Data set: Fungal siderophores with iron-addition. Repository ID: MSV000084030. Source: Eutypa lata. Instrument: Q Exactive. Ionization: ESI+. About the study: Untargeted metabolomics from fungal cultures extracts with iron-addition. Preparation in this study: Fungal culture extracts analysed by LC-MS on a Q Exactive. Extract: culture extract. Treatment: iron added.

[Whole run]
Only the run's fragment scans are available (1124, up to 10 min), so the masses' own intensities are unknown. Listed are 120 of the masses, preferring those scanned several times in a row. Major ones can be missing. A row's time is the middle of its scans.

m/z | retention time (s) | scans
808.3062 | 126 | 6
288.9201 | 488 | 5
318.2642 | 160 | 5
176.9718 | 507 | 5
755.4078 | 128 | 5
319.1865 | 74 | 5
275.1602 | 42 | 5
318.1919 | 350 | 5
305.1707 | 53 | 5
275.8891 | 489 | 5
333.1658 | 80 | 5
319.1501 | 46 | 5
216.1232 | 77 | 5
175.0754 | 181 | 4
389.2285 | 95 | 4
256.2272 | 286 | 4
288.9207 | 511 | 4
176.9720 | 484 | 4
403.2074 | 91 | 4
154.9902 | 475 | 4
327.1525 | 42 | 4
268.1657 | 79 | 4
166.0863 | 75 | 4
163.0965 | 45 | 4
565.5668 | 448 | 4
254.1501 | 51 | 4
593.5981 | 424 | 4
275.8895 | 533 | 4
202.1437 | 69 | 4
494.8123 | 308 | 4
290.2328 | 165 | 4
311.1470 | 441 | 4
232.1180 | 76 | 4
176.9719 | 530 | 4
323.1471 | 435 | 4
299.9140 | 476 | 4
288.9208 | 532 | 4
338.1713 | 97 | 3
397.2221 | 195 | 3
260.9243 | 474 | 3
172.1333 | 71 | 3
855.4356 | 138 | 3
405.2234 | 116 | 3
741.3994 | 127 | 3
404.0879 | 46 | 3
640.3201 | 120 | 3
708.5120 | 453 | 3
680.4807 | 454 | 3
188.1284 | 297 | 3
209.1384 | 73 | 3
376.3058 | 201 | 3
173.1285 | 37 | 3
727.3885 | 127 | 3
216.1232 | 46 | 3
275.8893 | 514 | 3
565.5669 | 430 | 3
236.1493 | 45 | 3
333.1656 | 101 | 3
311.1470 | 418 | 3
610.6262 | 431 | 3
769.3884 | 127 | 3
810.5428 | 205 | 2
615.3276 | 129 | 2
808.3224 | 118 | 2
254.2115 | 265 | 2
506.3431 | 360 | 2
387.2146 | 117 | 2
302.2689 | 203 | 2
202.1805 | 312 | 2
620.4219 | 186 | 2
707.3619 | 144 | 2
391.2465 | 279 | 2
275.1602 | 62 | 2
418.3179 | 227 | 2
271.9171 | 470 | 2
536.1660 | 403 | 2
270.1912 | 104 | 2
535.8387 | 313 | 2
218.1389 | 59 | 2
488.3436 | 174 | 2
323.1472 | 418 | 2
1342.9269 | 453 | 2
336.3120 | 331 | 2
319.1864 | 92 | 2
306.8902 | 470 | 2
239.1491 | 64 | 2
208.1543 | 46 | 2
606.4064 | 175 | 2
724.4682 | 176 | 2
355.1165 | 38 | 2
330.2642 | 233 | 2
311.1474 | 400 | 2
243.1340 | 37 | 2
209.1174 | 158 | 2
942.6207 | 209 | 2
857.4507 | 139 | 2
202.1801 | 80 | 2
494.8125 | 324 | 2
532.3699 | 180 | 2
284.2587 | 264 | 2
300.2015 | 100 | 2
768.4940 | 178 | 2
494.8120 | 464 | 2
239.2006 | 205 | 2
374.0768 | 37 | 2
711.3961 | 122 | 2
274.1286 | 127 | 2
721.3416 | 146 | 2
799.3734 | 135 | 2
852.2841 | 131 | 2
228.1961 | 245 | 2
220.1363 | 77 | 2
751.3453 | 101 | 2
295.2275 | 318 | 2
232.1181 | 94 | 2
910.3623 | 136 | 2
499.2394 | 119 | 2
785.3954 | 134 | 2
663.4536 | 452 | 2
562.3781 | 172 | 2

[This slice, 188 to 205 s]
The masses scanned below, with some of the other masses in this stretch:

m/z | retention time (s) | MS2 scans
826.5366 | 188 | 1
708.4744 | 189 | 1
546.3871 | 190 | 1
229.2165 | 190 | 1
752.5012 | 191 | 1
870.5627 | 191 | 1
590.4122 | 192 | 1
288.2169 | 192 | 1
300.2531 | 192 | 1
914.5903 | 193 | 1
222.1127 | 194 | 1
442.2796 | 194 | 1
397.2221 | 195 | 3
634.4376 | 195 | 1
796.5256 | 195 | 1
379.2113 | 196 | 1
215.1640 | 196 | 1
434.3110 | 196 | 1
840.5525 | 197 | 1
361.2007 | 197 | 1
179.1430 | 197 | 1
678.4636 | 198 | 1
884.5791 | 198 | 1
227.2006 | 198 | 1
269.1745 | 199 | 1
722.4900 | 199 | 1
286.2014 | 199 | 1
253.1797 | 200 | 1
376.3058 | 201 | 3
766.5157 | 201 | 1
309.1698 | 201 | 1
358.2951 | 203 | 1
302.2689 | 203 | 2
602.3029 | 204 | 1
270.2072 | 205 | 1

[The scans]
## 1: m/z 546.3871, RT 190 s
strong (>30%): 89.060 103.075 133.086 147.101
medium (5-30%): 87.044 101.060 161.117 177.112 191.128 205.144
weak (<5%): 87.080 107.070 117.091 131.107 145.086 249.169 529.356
Ion formula probably C25H56NO11+. (p = 0.61). Likely class: Organooxygen compounds.
Peaks:
  m/z 205.144 C10H21O4+
  m/z 191.128 C9H19O4+
  m/z 177.112 C8H17O4+
  m/z 161.117 C8H17O3+
  m/z 147.101 C7H15O3+
  m/z 145.086 C7H13O3+
  m/z 133.086 C6H13O3+
  m/z 103.075 C5H11O2+
  m/z 101.060 C5H9O2+
  m/z 89.060 C4H9O2+
  m/z 87.044 C4H7O2+
Structure candidates for C25H52O11 [M+NH4]+, most likely first:
  CCCCOCCOCCOCCOCCOCCOCCOCCOCCOCCOCCOC 24%
  something else 76%

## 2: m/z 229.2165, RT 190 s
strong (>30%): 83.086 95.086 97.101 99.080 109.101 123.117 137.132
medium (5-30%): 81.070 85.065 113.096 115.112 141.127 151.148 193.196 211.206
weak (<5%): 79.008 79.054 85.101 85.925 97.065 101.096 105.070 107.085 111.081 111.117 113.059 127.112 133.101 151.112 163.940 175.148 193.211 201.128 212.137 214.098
The ion is C14H29O2+. (p = 1.00).
Peaks:
  m/z 211.206 C14H27O+
  m/z 193.196 C14H25+
  m/z 151.148 C11H19+
  m/z 141.127 C9H17O+
  m/z 123.117 C9H15+
  m/z 115.112 C7H15O+
  m/z 113.096 C7H13O+
  m/z 109.101 C8H13+
  m/z 99.080 C6H11O+
  m/z 97.101 C7H13+
  m/z 95.086 C7H11+
  m/z 85.065 C5H9O+
  m/z 83.086 C6H11+
  m/z 81.070 C6H9+

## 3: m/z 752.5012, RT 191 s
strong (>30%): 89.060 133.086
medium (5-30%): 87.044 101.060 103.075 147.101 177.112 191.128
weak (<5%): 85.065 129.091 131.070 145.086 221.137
Ion C34H74NO16+, likely [M+NH4]+ of C34H70O16; structure open. (p = 0.83). Likely class: Organooxygen compounds.
Peaks:
  m/z 191.128 C9H19O4+
  m/z 177.112 C8H17O4+
  m/z 147.101 C7H15O3+
  m/z 133.086 C6H13O3+
  m/z 103.075 C5H11O2+
  m/z 101.060 C5H9O2+
  m/z 89.060 C4H9O2+
  m/z 87.044 C4H7O2+

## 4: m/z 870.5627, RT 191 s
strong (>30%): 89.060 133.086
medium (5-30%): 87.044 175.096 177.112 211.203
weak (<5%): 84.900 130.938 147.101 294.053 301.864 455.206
Ion formula probably C39H84NO19+. (p = 0.51).
Peaks:
  m/z 455.206 C26H31O7+
  m/z 177.112 C8H17O4+
  m/z 175.096 C8H15O4+
  m/z 147.101 C7H15O3+
  m/z 133.086 C6H13O3+
  m/z 89.060 C4H9O2+
  m/z 87.044 C4H7O2+
Structure candidates for C39H80O19 [M+NH4]+, most likely first:
  CCCOCCOCCOCCOCCOCCOCCOCCOCCOCCOCCOCCOCCOCCOCCOCCOCCOCCOCCO 9%
  COCCOCCOCCOCCOCC(CCOCCOCCOCCOCCO)(CCOCCOCCOCCOCCO)COCCOCCOCCOC 4%
  something else 87%

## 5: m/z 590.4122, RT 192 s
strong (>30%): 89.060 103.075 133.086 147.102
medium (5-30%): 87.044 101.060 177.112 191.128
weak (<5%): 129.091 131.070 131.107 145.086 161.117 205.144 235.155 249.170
Ion C27H60NO12+, likely [M+NH4]+ of C27H56O12; structure open. (p = 0.96). Likely class: Organooxygen compounds.
Peaks:
  m/z 205.144 C10H21O4+
  m/z 191.128 C9H19O4+
  m/z 177.112 C8H17O4+
  m/z 161.117 C8H17O3+
  m/z 147.102 C7H15O3+
  m/z 133.086 C6H13O3+
  m/z 103.075 C5H11O2+
  m/z 101.060 C5H9O2+
  m/z 89.060 C4H9O2+
  m/z 87.044 C4H7O2+

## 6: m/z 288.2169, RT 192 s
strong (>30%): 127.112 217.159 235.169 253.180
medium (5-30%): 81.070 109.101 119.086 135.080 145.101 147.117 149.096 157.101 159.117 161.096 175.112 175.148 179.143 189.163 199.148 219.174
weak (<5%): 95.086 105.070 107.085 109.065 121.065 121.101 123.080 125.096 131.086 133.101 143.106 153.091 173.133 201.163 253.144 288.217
Ion C15H30NO4+, likely [M+NH4]+ of C15H26O4; structure open. (p = 0.94). Likely class: Prenol lipids.
Peaks:
  m/z 288.217 C15H30NO4+ (precursor)
  m/z 253.180 C15H25O3+
  m/z 235.169 C15H23O2+
  m/z 217.159 C15H21O+
  m/z 199.148 C15H19+
  m/z 189.163 C14H21+
  m/z 179.143 C12H19O+
  m/z 175.148 C13H19+
  m/z 175.112 C12H15O+
  m/z 173.133 C13H17+
  m/z 159.117 C12H15+
  m/z 157.101 C12H13+
  m/z 149.096 C10H13O+
  m/z 147.117 C11H15+
  m/z 145.101 C11H13+
  m/z 135.080 C9H11O+
  m/z 133.101 C10H13+
  m/z 131.086 C10H11+
  m/z 127.112 C8H15O+
  m/z 119.086 C9H11+
  m/z 109.101 C8H13+
  m/z 107.085 C8H11+
  m/z 105.070 C8H9+
  m/z 95.086 C7H11+
  m/z 81.070 C6H9+

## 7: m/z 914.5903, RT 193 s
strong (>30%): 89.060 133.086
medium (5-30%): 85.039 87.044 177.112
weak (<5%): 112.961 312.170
Ion formula probably C41H88NO20+. (p = 0.51).
Peaks:
  m/z 177.112 C8H17O4+
  m/z 133.086 C6H13O3+
  m/z 89.060 C4H9O2+
  m/z 87.044 C4H7O2+
Structure candidates for C41H84O20 [M+NH4]+, most likely first:
  CCCOCCOCCOCCOCCOCCOCCOCCOCCOCCOCCOCCOCCOCCOCCOCCOCCOCCOCCOCCO 24%
  something else 76%

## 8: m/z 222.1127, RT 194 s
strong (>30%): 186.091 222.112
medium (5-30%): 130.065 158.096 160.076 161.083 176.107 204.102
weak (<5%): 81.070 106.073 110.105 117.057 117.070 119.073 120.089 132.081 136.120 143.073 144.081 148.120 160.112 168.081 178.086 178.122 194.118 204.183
Ion C12H16NO3+, likely [M+H]+ of C12H15NO3; structure open. (p = 0.73).
Peaks:
  m/z 222.112 C12H16NO3+ (precursor)
  m/z 204.102 C12H14NO2+
  m/z 194.118 C11H16NO2+
  m/z 186.091 C12H12NO+
  m/z 178.086 C10H12NO2+
  m/z 176.107 C11H14NO+
  m/z 161.083 C10H11NO+•
  m/z 160.112 C11H14N+
  m/z 160.076 C10H10NO+
  m/z 158.096 C11H12N+
  m/z 132.081 C9H10N+
  m/z 130.065 C9H8N+

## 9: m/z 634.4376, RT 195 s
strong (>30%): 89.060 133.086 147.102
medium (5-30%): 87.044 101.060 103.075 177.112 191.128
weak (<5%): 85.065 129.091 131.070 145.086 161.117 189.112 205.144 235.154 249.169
Ion C29H64NO13+, likely [M+NH4]+ of C29H60O13; structure open. (p = 0.96).
Peaks:
  m/z 191.128 C9H19O4+
  m/z 177.112 C8H17O4+
  m/z 147.102 C7H15O3+
  m/z 133.086 C6H13O3+
  m/z 103.075 C5H11O2+
  m/z 101.060 C5H9O2+
  m/z 89.060 C4H9O2+
  m/z 87.044 C4H7O2+

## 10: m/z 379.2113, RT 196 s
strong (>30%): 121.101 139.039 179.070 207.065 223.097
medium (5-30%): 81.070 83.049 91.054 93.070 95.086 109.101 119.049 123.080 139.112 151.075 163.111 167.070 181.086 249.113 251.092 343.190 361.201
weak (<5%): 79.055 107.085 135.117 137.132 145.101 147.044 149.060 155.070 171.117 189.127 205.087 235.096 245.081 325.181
The ion is C21H31O6+. (p = 1.00).
Peaks:
  m/z 361.201 C21H29O5+
  m/z 343.190 C21H27O4+
  m/z 251.092 C13H15O5+
  m/z 249.113 C14H17O4+
  m/z 223.097 C12H15O4+
  m/z 207.065 C11H11O4+
  m/z 189.127 C13H17O+
  m/z 181.086 C10H13O3+
  m/z 179.070 C10H11O3+
  m/z 167.070 C9H11O3+
  m/z 163.111 C11H15O+
  m/z 151.075 C9H11O2+
  m/z 147.044 C9H7O2+
  m/z 145.101 C11H13+
  m/z 139.112 C9H15O+
  m/z 139.039 C7H7O3+
  m/z 123.080 C8H11O+
  m/z 121.101 C9H13+
  m/z 119.049 C8H7O+
  m/z 109.101 C8H13+
  m/z 107.085 C8H11+
  m/z 95.086 C7H11+
  m/z 93.070 C7H9+
  m/z 91.054 C7H7+
  m/z 83.049 C5H7O+
  m/z 81.070 C6H9+
  m/z 79.055 C6H7+

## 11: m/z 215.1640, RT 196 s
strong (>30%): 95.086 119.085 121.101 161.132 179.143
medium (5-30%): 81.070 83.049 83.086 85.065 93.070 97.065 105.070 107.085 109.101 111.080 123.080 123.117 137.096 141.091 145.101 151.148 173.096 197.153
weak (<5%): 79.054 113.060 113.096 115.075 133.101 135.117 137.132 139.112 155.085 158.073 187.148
Level 3: related to the [M+H]+ ion of 10-Hydroxydecanoic acid, O=C(O)CCCCCCCCCO, with +C2H2 (+26.0157 Da). Formula C12H22O3, [M+H]+. Most simply C2H2 more (two carbons and a double bond), position undetermined. The scaffold is a hypothesis.
Peaks:
  m/z 179.143 C12H19O+
  m/z 161.132 C12H17+
  m/z 141.091 C8H13O2+
  m/z 137.132 C10H17+
  m/z 137.096 C9H13O+
  m/z 135.117 C10H15+
  m/z 133.101 C10H13+
  m/z 121.101 C9H13+
  m/z 119.085 C9H11+
  m/z 115.075 C6H11O2+
  m/z 113.096 C7H13O+
  m/z 113.060 C6H9O2+
  m/z 111.080 C7H11O+
  m/z 109.101 C8H13+
  m/z 107.085 C8H11+
  m/z 105.070 C8H9+
  m/z 97.065 C6H9O+
  m/z 95.086 C7H11+
  m/z 93.070 C7H9+
  m/z 85.065 C5H9O+
  m/z 83.086 C6H11+
  m/z 83.049 C5H7O+
  m/z 81.070 C6H9+
  m/z 79.054 C6H7+

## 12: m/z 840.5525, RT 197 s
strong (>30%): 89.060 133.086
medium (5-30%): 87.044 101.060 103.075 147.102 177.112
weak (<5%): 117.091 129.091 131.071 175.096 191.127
Ion formula probably C38H82NO18+. (p = 0.57).
Peaks:
  m/z 177.112 C8H17O4+
  m/z 147.102 C7H15O3+
  m/z 133.086 C6H13O3+
  m/z 131.071 C6H11O3+
  m/z 103.075 C5H11O2+
  m/z 101.060 C5H9O2+
  m/z 89.060 C4H9O2+
  m/z 87.044 C4H7O2+

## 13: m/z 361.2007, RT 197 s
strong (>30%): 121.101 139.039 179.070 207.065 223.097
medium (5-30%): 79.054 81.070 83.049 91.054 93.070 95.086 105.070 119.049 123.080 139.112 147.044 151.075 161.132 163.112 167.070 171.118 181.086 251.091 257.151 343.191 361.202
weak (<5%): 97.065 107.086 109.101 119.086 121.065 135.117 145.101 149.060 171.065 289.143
The ion is C21H29O5+. (p = 0.99).
Peaks:
  m/z 361.202 C21H29O5+ (precursor)
  m/z 343.191 C21H27O4+
  m/z 289.143 C17H21O4+
  m/z 251.091 C13H15O5+
  m/z 223.097 C12H15O4+
  m/z 207.065 C11H11O4+
  m/z 181.086 C10H13O3+
  m/z 179.070 C10H11O3+
  m/z 167.070 C9H11O3+
  m/z 163.112 C11H15O+
  m/z 161.132 C12H17+
  m/z 151.075 C9H11O2+
  m/z 147.044 C9H7O2+
  m/z 145.101 C11H13+
  m/z 139.112 C9H15O+
  m/z 139.039 C7H7O3+
  m/z 123.080 C8H11O+
  m/z 121.101 C9H13+
  m/z 119.049 C8H7O+
  m/z 107.086 C8H11+
  m/z 105.070 C8H9+
  m/z 95.086 C7H11+
  m/z 93.070 C7H9+
  m/z 91.054 C7H7+
  m/z 83.049 C5H7O+
  m/z 81.070 C6H9+
  m/z 79.054 C6H7+

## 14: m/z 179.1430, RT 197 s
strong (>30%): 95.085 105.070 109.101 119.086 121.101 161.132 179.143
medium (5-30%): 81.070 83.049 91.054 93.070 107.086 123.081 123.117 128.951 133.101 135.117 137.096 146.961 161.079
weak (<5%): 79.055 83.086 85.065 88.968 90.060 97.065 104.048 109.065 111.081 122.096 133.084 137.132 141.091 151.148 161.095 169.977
Elutes with scan 11, and the two masses fit one molecule, C12H22O3, as [M+H]+ there and [M+H-2H2O]+ here. So this ion is probably C12H19O+.
Peaks:
  m/z 179.143 C12H19O+ (precursor)
  m/z 161.132 C12H17+
  m/z 151.148 C11H19+
  m/z 137.132 C10H17+
  m/z 137.096 C9H13O+
  m/z 135.117 C10H15+
  m/z 133.101 C10H13+
  m/z 123.117 C9H15+
  m/z 123.081 C8H11O+
  m/z 121.101 C9H13+
  m/z 119.086 C9H11+
  m/z 109.101 C8H13+
  m/z 109.065 C7H9O+
  m/z 107.086 C8H11+
  m/z 105.070 C8H9+
  m/z 97.065 C6H9O+
  m/z 95.085 C7H11+
  m/z 93.070 C7H9+
  m/z 91.054 C7H7+
  m/z 83.049 C5H7O+
  m/z 81.070 C6H9+

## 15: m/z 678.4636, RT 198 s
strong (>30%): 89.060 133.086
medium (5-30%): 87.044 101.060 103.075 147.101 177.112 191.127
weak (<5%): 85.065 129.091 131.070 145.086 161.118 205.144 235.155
Ion C31H68NO14+, likely [M+NH4]+ of C31H64O14; structure open. (p = 0.93). Likely class: Organooxygen compounds.
Peaks:
  m/z 191.127 C9H19O4+
  m/z 177.112 C8H17O4+
  m/z 147.101 C7H15O3+
  m/z 133.086 C6H13O3+
  m/z 103.075 C5H11O2+
  m/z 101.060 C5H9O2+
  m/z 89.060 C4H9O2+
  m/z 87.044 C4H7O2+

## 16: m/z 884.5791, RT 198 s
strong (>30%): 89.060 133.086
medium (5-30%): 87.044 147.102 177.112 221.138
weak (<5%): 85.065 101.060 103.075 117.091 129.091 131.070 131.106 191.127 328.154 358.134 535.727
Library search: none. No formula scored well. Low-mass fragments fit 147.102 C7H15O3+, 133.086 C6H13O3+, 89.060 C4H9O2+, 87.044 C4H7O2+. Often a marker: 133.086 (polyethylene glycol unit), 89.060 (polyethylene glycol unit); isomers are possible.

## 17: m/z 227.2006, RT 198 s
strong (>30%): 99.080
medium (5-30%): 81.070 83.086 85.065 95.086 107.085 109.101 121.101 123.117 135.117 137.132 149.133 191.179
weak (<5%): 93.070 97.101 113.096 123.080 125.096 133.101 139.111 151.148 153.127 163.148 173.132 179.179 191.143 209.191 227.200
The ion is C14H27O2+. (p = 1.00).
Peaks:
  m/z 227.200 C14H27O2+ (precursor)
  m/z 209.191 C14H25O+
  m/z 191.179 C14H23+
  m/z 151.148 C11H19+
  m/z 149.133 C11H17+
  m/z 137.132 C10H17+
  m/z 123.117 C9H15+
  m/z 121.101 C9H13+
  m/z 109.101 C8H13+
  m/z 107.085 C8H11+
  m/z 99.080 C6H11O+
  m/z 97.101 C7H13+
  m/z 95.086 C7H11+
  m/z 85.065 C5H9O+
  m/z 83.086 C6H11+
  m/z 81.070 C6H9+

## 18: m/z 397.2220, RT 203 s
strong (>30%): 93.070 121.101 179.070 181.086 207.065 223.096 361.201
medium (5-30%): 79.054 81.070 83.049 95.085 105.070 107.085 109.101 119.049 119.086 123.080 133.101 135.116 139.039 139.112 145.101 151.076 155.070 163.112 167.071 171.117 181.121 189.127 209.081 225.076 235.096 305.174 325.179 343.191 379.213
The ion is C21H33O7+. (p = 0.99).
Peaks:
  m/z 361.201 C21H29O5+
  m/z 343.191 C21H27O4+
  m/z 325.179 C21H25O3+
  m/z 305.174 C18H25O4+
  m/z 235.096 C13H15O4+
  m/z 225.076 C11H13O5+
  m/z 223.096 C12H15O4+
  m/z 209.081 C11H13O4+
  m/z 207.065 C11H11O4+
  m/z 189.127 C13H17O+
  m/z 181.086 C10H13O3+
  m/z 179.070 C10H11O3+
  m/z 171.117 C13H15+
  m/z 167.071 C9H11O3+
  m/z 163.112 C11H15O+
  m/z 155.070 C8H11O3+
  m/z 151.076 C9H11O2+
  m/z 145.101 C11H13+
  m/z 139.112 C9H15O+
  m/z 139.039 C7H7O3+
  m/z 135.116 C10H15+
  m/z 133.101 C10H13+
  m/z 123.080 C8H11O+
  m/z 121.101 C9H13+
  m/z 119.086 C9H11+
  m/z 119.049 C8H7O+
  m/z 109.101 C8H13+
  m/z 107.085 C8H11+
  m/z 105.070 C8H9+
  m/z 95.085 C7H11+
  m/z 93.070 C7H9+
  m/z 83.049 C5H7O+
  m/z 81.070 C6H9+
  m/z 79.054 C6H7+

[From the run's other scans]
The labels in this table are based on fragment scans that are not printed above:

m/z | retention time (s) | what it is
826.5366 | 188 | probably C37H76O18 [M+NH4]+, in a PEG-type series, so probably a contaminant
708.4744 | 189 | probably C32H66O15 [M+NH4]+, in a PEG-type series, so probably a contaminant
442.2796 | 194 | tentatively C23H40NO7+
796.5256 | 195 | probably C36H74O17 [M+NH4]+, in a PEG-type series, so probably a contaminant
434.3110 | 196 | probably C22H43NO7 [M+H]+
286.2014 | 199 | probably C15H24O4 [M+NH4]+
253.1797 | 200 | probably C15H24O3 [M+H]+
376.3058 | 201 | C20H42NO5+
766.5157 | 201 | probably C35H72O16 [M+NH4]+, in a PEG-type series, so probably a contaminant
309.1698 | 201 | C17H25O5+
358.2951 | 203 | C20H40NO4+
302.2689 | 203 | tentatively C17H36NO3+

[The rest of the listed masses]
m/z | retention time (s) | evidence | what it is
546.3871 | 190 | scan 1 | tentatively C25H56NO11+, in a PEG-type series, so probably a contaminant
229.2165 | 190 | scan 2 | C14H29O2+
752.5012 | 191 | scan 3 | probably C34H70O16 [M+NH4]+, in a PEG-type series, so probably a contaminant
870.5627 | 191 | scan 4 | tentatively C39H84NO19+, in a PEG-type series, so probably a contaminant
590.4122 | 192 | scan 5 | probably C27H56O12 [M+NH4]+, in a PEG-type series, so probably a contaminant
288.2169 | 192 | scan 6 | probably C15H26O4 [M+NH4]+
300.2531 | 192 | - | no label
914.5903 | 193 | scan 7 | tentatively C41H88NO20+, in a PEG-type series, so probably a contaminant
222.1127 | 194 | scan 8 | probably C12H15NO3 [M+H]+
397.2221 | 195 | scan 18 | C21H33O7+
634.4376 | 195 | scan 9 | probably C29H60O13 [M+NH4]+, in a PEG-type series, so probably a contaminant
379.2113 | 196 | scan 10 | C21H31O6+
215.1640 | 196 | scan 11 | probably C12H22O3 [M+H]+
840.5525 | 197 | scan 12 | tentatively C38H82NO18+, in a PEG-type series, so probably a contaminant
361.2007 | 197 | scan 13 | C21H29O5+
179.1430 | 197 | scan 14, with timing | probably [M+H-2H2O]+ of the molecule that gives 215.1640 (C12H22O3)
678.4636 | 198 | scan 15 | probably C31H64O14 [M+NH4]+, in a PEG-type series, so probably a contaminant
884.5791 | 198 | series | likely an ethoxylated polymer, in a series with steps of C2H4O
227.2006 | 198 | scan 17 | C14H27O2+
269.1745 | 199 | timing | probably [M+H]+ of the molecule that gives 286.2014 (C15H24O4)
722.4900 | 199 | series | likely an ethoxylated polymer, in a series with steps of C2H4O
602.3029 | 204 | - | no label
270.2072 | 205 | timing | probably [M+NH4]+ of the molecule that gives 253.1797 (C15H24O3)

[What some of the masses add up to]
- At 196 s, 2 masses probably come from one molecule, C12H22O3: 215.1640 [M+H]+ and 179.1430 [M+H-2H2O]+.
- At 199 s, 2 masses probably come from one molecule, C15H24O4: 286.2014 [M+NH4]+ and 269.1745 [M+H]+.
- At 200 s, 2 masses probably come from one molecule, C15H24O3: 253.1797 [M+H]+ and 270.2072 [M+NH4]+.